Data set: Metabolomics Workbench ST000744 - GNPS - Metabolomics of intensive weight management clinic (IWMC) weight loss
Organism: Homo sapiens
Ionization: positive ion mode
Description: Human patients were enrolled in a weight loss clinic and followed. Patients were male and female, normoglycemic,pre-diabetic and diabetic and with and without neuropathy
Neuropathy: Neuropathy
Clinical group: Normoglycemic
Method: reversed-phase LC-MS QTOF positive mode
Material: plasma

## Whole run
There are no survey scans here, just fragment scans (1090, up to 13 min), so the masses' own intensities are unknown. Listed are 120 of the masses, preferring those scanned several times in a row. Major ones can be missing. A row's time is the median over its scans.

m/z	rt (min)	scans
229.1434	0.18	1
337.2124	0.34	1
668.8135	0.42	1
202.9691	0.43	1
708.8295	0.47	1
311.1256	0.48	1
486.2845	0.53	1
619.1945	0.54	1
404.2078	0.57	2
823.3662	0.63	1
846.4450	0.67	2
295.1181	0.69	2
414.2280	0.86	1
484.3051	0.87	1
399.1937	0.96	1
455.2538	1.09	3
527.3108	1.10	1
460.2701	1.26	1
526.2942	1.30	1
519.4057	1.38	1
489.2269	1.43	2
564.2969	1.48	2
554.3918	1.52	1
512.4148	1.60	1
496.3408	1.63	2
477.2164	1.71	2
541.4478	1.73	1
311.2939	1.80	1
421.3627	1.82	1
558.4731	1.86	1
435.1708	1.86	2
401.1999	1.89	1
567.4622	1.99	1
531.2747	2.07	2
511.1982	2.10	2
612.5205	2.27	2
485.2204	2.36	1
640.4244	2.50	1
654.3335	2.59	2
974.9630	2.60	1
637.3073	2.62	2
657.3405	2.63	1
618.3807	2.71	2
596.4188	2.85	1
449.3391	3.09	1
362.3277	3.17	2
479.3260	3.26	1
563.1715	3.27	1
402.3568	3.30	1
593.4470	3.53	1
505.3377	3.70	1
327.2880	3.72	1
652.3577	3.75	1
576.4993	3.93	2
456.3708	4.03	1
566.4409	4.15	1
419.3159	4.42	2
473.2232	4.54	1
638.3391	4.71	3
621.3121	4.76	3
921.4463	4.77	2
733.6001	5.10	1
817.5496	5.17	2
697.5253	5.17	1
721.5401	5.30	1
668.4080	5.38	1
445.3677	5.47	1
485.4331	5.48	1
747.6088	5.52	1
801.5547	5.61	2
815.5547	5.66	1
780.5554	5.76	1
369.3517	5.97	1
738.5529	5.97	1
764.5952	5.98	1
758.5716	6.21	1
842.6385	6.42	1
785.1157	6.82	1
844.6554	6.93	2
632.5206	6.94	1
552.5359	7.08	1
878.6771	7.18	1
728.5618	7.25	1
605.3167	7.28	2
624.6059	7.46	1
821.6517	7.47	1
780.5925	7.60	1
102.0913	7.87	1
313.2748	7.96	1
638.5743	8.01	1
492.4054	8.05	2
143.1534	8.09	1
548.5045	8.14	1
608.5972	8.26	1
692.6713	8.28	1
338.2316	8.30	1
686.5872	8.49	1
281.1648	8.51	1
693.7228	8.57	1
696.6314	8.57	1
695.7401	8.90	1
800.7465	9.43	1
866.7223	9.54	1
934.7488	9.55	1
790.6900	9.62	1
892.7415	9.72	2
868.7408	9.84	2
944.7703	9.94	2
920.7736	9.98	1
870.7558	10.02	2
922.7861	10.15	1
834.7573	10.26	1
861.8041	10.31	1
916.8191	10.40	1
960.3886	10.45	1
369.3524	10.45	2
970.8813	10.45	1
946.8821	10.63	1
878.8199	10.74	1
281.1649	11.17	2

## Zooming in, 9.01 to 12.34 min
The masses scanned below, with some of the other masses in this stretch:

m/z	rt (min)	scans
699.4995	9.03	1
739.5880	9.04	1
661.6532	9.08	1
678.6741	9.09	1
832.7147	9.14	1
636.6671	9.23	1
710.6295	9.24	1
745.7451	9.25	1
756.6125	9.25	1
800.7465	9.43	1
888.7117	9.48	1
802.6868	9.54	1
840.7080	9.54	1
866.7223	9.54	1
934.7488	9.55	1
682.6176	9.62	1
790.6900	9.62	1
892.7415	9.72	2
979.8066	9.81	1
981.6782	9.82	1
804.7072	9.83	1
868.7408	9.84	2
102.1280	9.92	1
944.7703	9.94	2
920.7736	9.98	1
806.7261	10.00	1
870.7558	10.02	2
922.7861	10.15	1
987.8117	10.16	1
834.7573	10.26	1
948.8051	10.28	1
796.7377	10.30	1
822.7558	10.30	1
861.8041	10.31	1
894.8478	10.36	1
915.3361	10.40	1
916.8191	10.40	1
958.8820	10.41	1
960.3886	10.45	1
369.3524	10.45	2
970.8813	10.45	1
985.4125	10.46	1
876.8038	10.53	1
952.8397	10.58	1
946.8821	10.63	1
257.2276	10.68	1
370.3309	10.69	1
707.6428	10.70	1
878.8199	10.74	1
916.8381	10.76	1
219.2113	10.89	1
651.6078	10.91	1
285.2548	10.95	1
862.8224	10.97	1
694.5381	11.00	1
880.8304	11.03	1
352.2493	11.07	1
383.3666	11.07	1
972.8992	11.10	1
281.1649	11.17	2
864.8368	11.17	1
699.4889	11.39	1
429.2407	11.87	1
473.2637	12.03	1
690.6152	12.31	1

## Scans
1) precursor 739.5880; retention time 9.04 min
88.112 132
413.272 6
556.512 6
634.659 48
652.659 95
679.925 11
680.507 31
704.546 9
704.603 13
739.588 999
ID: Ion formula probably C45H80NaO6+. Another ion of the same compound would help confirm this.

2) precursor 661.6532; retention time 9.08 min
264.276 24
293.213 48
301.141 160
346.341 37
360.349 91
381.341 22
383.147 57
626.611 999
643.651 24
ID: Ion formula probably C44H85O3+. Another ion of the same compound would help confirm this.

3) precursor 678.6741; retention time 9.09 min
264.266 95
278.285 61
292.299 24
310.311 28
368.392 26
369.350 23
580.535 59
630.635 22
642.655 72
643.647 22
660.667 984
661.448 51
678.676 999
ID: Tentatively the lipid Cer 44:1;O2 (C44H87NO3, [M+H]+). Estimated probability 0.64.
Peaks: 678.676 C44H88NO3+ (precursor) | 660.667 C44H86NO2+ | 642.655 C44H84NO+ | 278.285 C19H36N+

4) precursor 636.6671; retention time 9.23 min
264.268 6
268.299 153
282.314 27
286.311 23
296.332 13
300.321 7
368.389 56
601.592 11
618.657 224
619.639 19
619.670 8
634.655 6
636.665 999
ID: [M+H]+ of C42H85NO2; a weak lead is N-[(2S,3R)-3-hydroxyoctadecan-2-yl]tetracosanamide, CCCCCCCCCCCCCCCCCCCCCCCC(=O)NC(C)C(O)CCCCCCCCCCCCCCC or something close to it. Estimated probability 0.53.
Peaks: 636.665 C42H86NO2+ (precursor) | 619.639 C42H83O2+ | 618.657 C42H84NO+ | 368.389 C24H50NO+ | 296.332 C20H42N+ | 286.311 C18H40NO+ | 282.314 C19H40N+ | 268.299 C18H38N+

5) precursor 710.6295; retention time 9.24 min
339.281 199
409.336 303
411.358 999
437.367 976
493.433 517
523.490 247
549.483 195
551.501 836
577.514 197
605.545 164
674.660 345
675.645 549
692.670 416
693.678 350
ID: Composition C43H84NO6+; not identified further. A better scan would help confirm this.

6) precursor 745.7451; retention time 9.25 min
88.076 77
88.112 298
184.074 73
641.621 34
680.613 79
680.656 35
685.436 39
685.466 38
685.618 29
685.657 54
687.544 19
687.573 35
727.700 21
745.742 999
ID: Fragments with one fitting formula: 88.112 C5H14N+, 88.076 C4H10NO+.

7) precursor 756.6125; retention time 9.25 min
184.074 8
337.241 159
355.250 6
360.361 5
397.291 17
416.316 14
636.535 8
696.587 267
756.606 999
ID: Neutral losses: C2H4O2 to 696.587. Tentative formulas, best first: C47H82NO6+ 0.21.

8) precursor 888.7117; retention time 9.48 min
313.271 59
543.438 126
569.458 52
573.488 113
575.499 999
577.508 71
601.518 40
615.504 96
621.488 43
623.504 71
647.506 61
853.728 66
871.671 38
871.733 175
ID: Ion formula probably C55H95NNaO6+. Another ion of the same compound would help confirm this. Estimated probability 0.62.
Peaks: 647.506 C43H67O4+ | 623.504 C41H67O4+ | 573.488 C37H65O4+ | 569.458 C37H61O4+ | 313.271 C19H37O3+

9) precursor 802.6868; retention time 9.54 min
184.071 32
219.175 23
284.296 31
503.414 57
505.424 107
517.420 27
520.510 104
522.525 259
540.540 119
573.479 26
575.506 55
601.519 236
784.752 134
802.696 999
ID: Ion formula probably C50H92NO6+. Estimated probability 0.88.
Peaks: 802.696 C50H92NO6+ (precursor) | 601.519 C39H69O4+ | 575.506 C37H67O4+ | 522.525 C34H68NO2+ | 520.510 C34H66NO2+ | 505.424 C32H57O4+ | 284.296 C18H38NO+ | 219.175 C15H23O+

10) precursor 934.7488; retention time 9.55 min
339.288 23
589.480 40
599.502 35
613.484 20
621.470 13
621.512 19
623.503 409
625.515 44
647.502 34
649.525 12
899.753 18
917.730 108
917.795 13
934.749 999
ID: C59H100NO7+; most likely C59H96O7 as [M+NH4]+. No structure assigned. Estimated probability 0.87. Class: Glycerolipids.
Peaks: 934.749 C59H100NO7+ (precursor) | 647.502 C43H67O4+ | 625.515 C41H69O4+ | 623.503 C41H67O4+ | 599.502 C39H67O4+ | 589.480 C37H65O5+ | 339.288 C21H39O3+

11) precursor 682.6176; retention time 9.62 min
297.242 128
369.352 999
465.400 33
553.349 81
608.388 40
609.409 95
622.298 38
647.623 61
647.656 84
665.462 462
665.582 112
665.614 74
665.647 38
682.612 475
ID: Likely the lipid CE 18:2;O (C45H76O3, [M+NH4]+). A better scan would help confirm this. Estimated probability 0.81.
Peaks: 682.612 C45H80NO3+ (precursor) | 665.582 C45H77O3+ | 369.352 C27H45+ | 297.242 C18H33O3+

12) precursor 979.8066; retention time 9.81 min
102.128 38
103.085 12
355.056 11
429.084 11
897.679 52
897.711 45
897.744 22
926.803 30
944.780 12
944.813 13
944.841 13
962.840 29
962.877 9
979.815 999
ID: Fragments with one fitting formula: 103.085 C4H11N2O+, 102.128 C6H16N+.

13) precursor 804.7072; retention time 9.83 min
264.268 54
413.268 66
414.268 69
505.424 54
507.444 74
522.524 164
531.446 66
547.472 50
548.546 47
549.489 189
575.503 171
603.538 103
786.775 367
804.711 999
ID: Ion formula probably C50H94NO6+. Estimated probability 0.87.
Peaks: 804.711 C50H94NO6+ (precursor) | 575.503 C37H67O4+ | 549.489 C35H65O4+ | 547.472 C35H63O4+ | 522.524 C34H68NO2+ | 505.424 C32H57O4+ | 413.268 C26H37O4+ | 264.268 C18H34N+

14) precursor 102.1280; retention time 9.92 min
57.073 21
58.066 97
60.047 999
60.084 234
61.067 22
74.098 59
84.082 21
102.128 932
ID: Ion formula probably C6H16N+. Much of the strong signal is not assigned to this ion.

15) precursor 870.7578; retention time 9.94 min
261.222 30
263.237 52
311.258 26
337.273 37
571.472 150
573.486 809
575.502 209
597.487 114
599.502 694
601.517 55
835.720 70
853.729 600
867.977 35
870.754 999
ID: triacylglycerol; TG 52:5; C55H96O6; [M+NH4]+.
Peaks: 870.754 C55H100NO6+ (precursor) | 853.729 C55H97O6+ | 835.720 C55H95O5+ | 601.517 C39H69O4+ | 599.502 C39H67O4+ | 597.487 C39H65O4+ | 575.502 C37H67O4+ | 573.486 C37H65O4+ | 571.472 C37H63O4+ | 337.273 C21H37O3+ | 263.237 C18H31O+

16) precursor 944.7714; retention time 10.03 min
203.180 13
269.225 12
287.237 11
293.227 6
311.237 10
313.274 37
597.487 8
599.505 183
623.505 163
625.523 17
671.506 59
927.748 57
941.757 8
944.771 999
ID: Composition C61H102NO6+; not identified further. Estimated probability 0.99. Class: Glycerolipids.
Peaks: 944.771 C61H102NO6+ (precursor) | 671.506 C45H67O4+ | 597.487 C39H65O4+ | 313.274 C19H37O3+ | 311.237 C22H31O+ | 287.237 C20H31O+ | 269.225 C20H29+ | 203.180 C15H23+

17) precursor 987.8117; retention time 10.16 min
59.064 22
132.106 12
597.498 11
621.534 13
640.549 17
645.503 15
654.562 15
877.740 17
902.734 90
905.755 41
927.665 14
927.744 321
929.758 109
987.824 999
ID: Ion formula probably C63H107N2O6+. Another ion of the same compound would help confirm this. Estimated probability 0.73.
Peaks: 929.758 C61H101O6+ | 927.744 C61H99O6+ | 905.755 C59H101O6+ | 902.734 C62H96NO3+ | 640.549 C38H74NO6+

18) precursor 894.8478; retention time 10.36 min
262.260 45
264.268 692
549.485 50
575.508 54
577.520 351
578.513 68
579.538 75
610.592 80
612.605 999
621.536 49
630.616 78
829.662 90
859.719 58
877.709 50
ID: Ion formula probably C56H112NO6+. Estimated probability 0.76.
Peaks: 264.268 C18H34N+

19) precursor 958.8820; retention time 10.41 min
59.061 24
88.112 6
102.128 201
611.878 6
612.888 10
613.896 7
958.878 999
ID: Ion formula probably C61H116NO6+. Estimated probability 0.74.

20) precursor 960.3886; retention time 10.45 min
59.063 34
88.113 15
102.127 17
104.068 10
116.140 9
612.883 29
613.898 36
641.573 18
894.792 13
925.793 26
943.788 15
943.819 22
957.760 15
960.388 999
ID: Fragments with one fitting formula: 102.127 C6H16N+, 88.113 C5H14N+.

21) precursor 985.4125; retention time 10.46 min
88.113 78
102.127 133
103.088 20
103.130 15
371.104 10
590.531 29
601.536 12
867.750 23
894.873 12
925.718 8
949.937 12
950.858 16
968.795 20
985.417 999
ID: Fragments with one fitting formula: 102.127 C6H16N+, 88.113 C5H14N+.

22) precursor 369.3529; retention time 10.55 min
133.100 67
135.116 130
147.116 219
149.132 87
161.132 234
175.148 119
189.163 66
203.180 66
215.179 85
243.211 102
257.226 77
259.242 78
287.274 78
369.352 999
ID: Composition C27H45+; not identified further. Estimated probability 1.00.
Peaks: 369.352 C27H45+ (precursor) | 287.274 C21H35+ | 259.242 C19H31+ | 257.226 C19H29+ | 243.211 C18H27+ | 215.179 C16H23+ | 203.180 C15H23+ | 189.163 C14H21+ | 175.148 C13H19+ | 161.132 C12H17+ | 149.132 C11H17+ | 147.116 C11H15+ | 135.116 C10H15+ | 133.100 C10H13+

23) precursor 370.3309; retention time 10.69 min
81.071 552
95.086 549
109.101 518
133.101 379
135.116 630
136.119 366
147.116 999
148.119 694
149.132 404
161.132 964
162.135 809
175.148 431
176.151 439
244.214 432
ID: Fragments with one fitting formula: 161.132 C12H17+, 149.132 C11H17+, 147.116 C11H15+, 133.101 C10H13+, 109.101 C8H13+, 95.086 C7H11+, 81.071 C6H9+.

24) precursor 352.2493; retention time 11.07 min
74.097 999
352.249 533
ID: Composition C20H34NO4+; not identified further. Estimated probability 0.97.
Peaks: 352.249 C20H34NO4+ (precursor) | 74.097 C4H12N+

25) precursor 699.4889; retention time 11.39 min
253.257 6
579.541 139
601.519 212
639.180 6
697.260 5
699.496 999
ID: C37H73NaO8P+; most likely C37H73O8P as [M+Na]+. No structure assigned. Estimated probability 0.80. Class: Glycerophospholipids.
Peaks: 699.496 C37H73NaO8P+ (precursor) | 601.519 C37H70NaO4+

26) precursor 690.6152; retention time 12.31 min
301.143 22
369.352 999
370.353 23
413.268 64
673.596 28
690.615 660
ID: Tentatively the lipid CE 20:4 (C47H76O2, [M+NH4]+). Estimated probability 0.65.
Peaks: 690.615 C47H80NO2+ (precursor) | 369.352 C27H45+

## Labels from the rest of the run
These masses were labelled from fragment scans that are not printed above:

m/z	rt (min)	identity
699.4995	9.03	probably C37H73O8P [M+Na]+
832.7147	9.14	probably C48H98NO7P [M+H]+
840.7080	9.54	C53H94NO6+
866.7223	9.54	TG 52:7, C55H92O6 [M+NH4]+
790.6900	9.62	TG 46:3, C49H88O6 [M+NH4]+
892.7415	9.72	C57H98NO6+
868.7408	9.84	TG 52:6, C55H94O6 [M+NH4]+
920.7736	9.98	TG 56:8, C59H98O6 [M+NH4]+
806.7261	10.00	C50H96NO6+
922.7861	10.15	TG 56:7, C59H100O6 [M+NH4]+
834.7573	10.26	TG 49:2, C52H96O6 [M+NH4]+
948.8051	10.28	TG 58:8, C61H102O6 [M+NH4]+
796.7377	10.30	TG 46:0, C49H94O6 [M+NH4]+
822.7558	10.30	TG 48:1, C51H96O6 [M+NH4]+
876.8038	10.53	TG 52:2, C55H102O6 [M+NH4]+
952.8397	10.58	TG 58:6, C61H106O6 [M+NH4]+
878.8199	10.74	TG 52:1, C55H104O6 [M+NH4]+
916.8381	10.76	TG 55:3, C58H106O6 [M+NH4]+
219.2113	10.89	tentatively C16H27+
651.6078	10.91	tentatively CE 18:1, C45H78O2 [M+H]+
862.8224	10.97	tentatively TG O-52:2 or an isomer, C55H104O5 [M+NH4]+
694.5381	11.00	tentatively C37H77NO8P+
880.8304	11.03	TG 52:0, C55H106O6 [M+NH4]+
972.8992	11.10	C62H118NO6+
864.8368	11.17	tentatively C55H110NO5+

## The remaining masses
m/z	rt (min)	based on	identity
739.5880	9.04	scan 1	tentatively C45H80NaO6+
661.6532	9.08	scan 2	tentatively C44H85O3+
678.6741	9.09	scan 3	tentatively Cer 44:1;O2, C44H87NO3 [M+H]+
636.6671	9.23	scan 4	tentatively N-[(2S,3R)-3-hydroxyoctadecan-2-yl]tetracosanamide or an isomer, C42H85NO2 [M+H]+
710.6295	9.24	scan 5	probably C43H84NO6+
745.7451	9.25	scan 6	unknown
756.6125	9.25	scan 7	unknown
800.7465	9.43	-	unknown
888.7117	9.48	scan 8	tentatively C55H95NNaO6+
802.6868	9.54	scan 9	tentatively C50H92NO6+
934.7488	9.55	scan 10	probably C59H96O7 [M+NH4]+
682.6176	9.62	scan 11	likely CE 18:2;O, C45H76O3 [M+NH4]+
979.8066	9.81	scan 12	unknown
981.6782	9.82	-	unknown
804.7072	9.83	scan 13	tentatively C50H94NO6+
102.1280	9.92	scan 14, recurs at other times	tentatively C6H16N+ (the spectrum may be mixed) (perhaps background, or a peak's tail)
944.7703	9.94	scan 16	C61H102NO6+
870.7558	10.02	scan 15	TG 52:5, C55H96O6 [M+NH4]+
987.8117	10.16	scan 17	tentatively C63H107N2O6+
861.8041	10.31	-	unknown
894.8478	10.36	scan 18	tentatively C56H112NO6+
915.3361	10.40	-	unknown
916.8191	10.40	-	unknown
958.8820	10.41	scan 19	tentatively C61H116NO6+
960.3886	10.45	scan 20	unknown
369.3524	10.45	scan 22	C27H45+
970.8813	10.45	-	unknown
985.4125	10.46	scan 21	unknown
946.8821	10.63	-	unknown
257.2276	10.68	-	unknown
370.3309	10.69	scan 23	unknown
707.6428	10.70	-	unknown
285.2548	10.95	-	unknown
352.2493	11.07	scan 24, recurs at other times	C20H34NO4+ (perhaps background, or a peak's tail)
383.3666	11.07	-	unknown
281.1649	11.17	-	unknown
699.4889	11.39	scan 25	probably C37H73O8P [M+Na]+
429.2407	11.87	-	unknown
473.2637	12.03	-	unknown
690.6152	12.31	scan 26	tentatively CE 20:4, C47H76O2 [M+NH4]+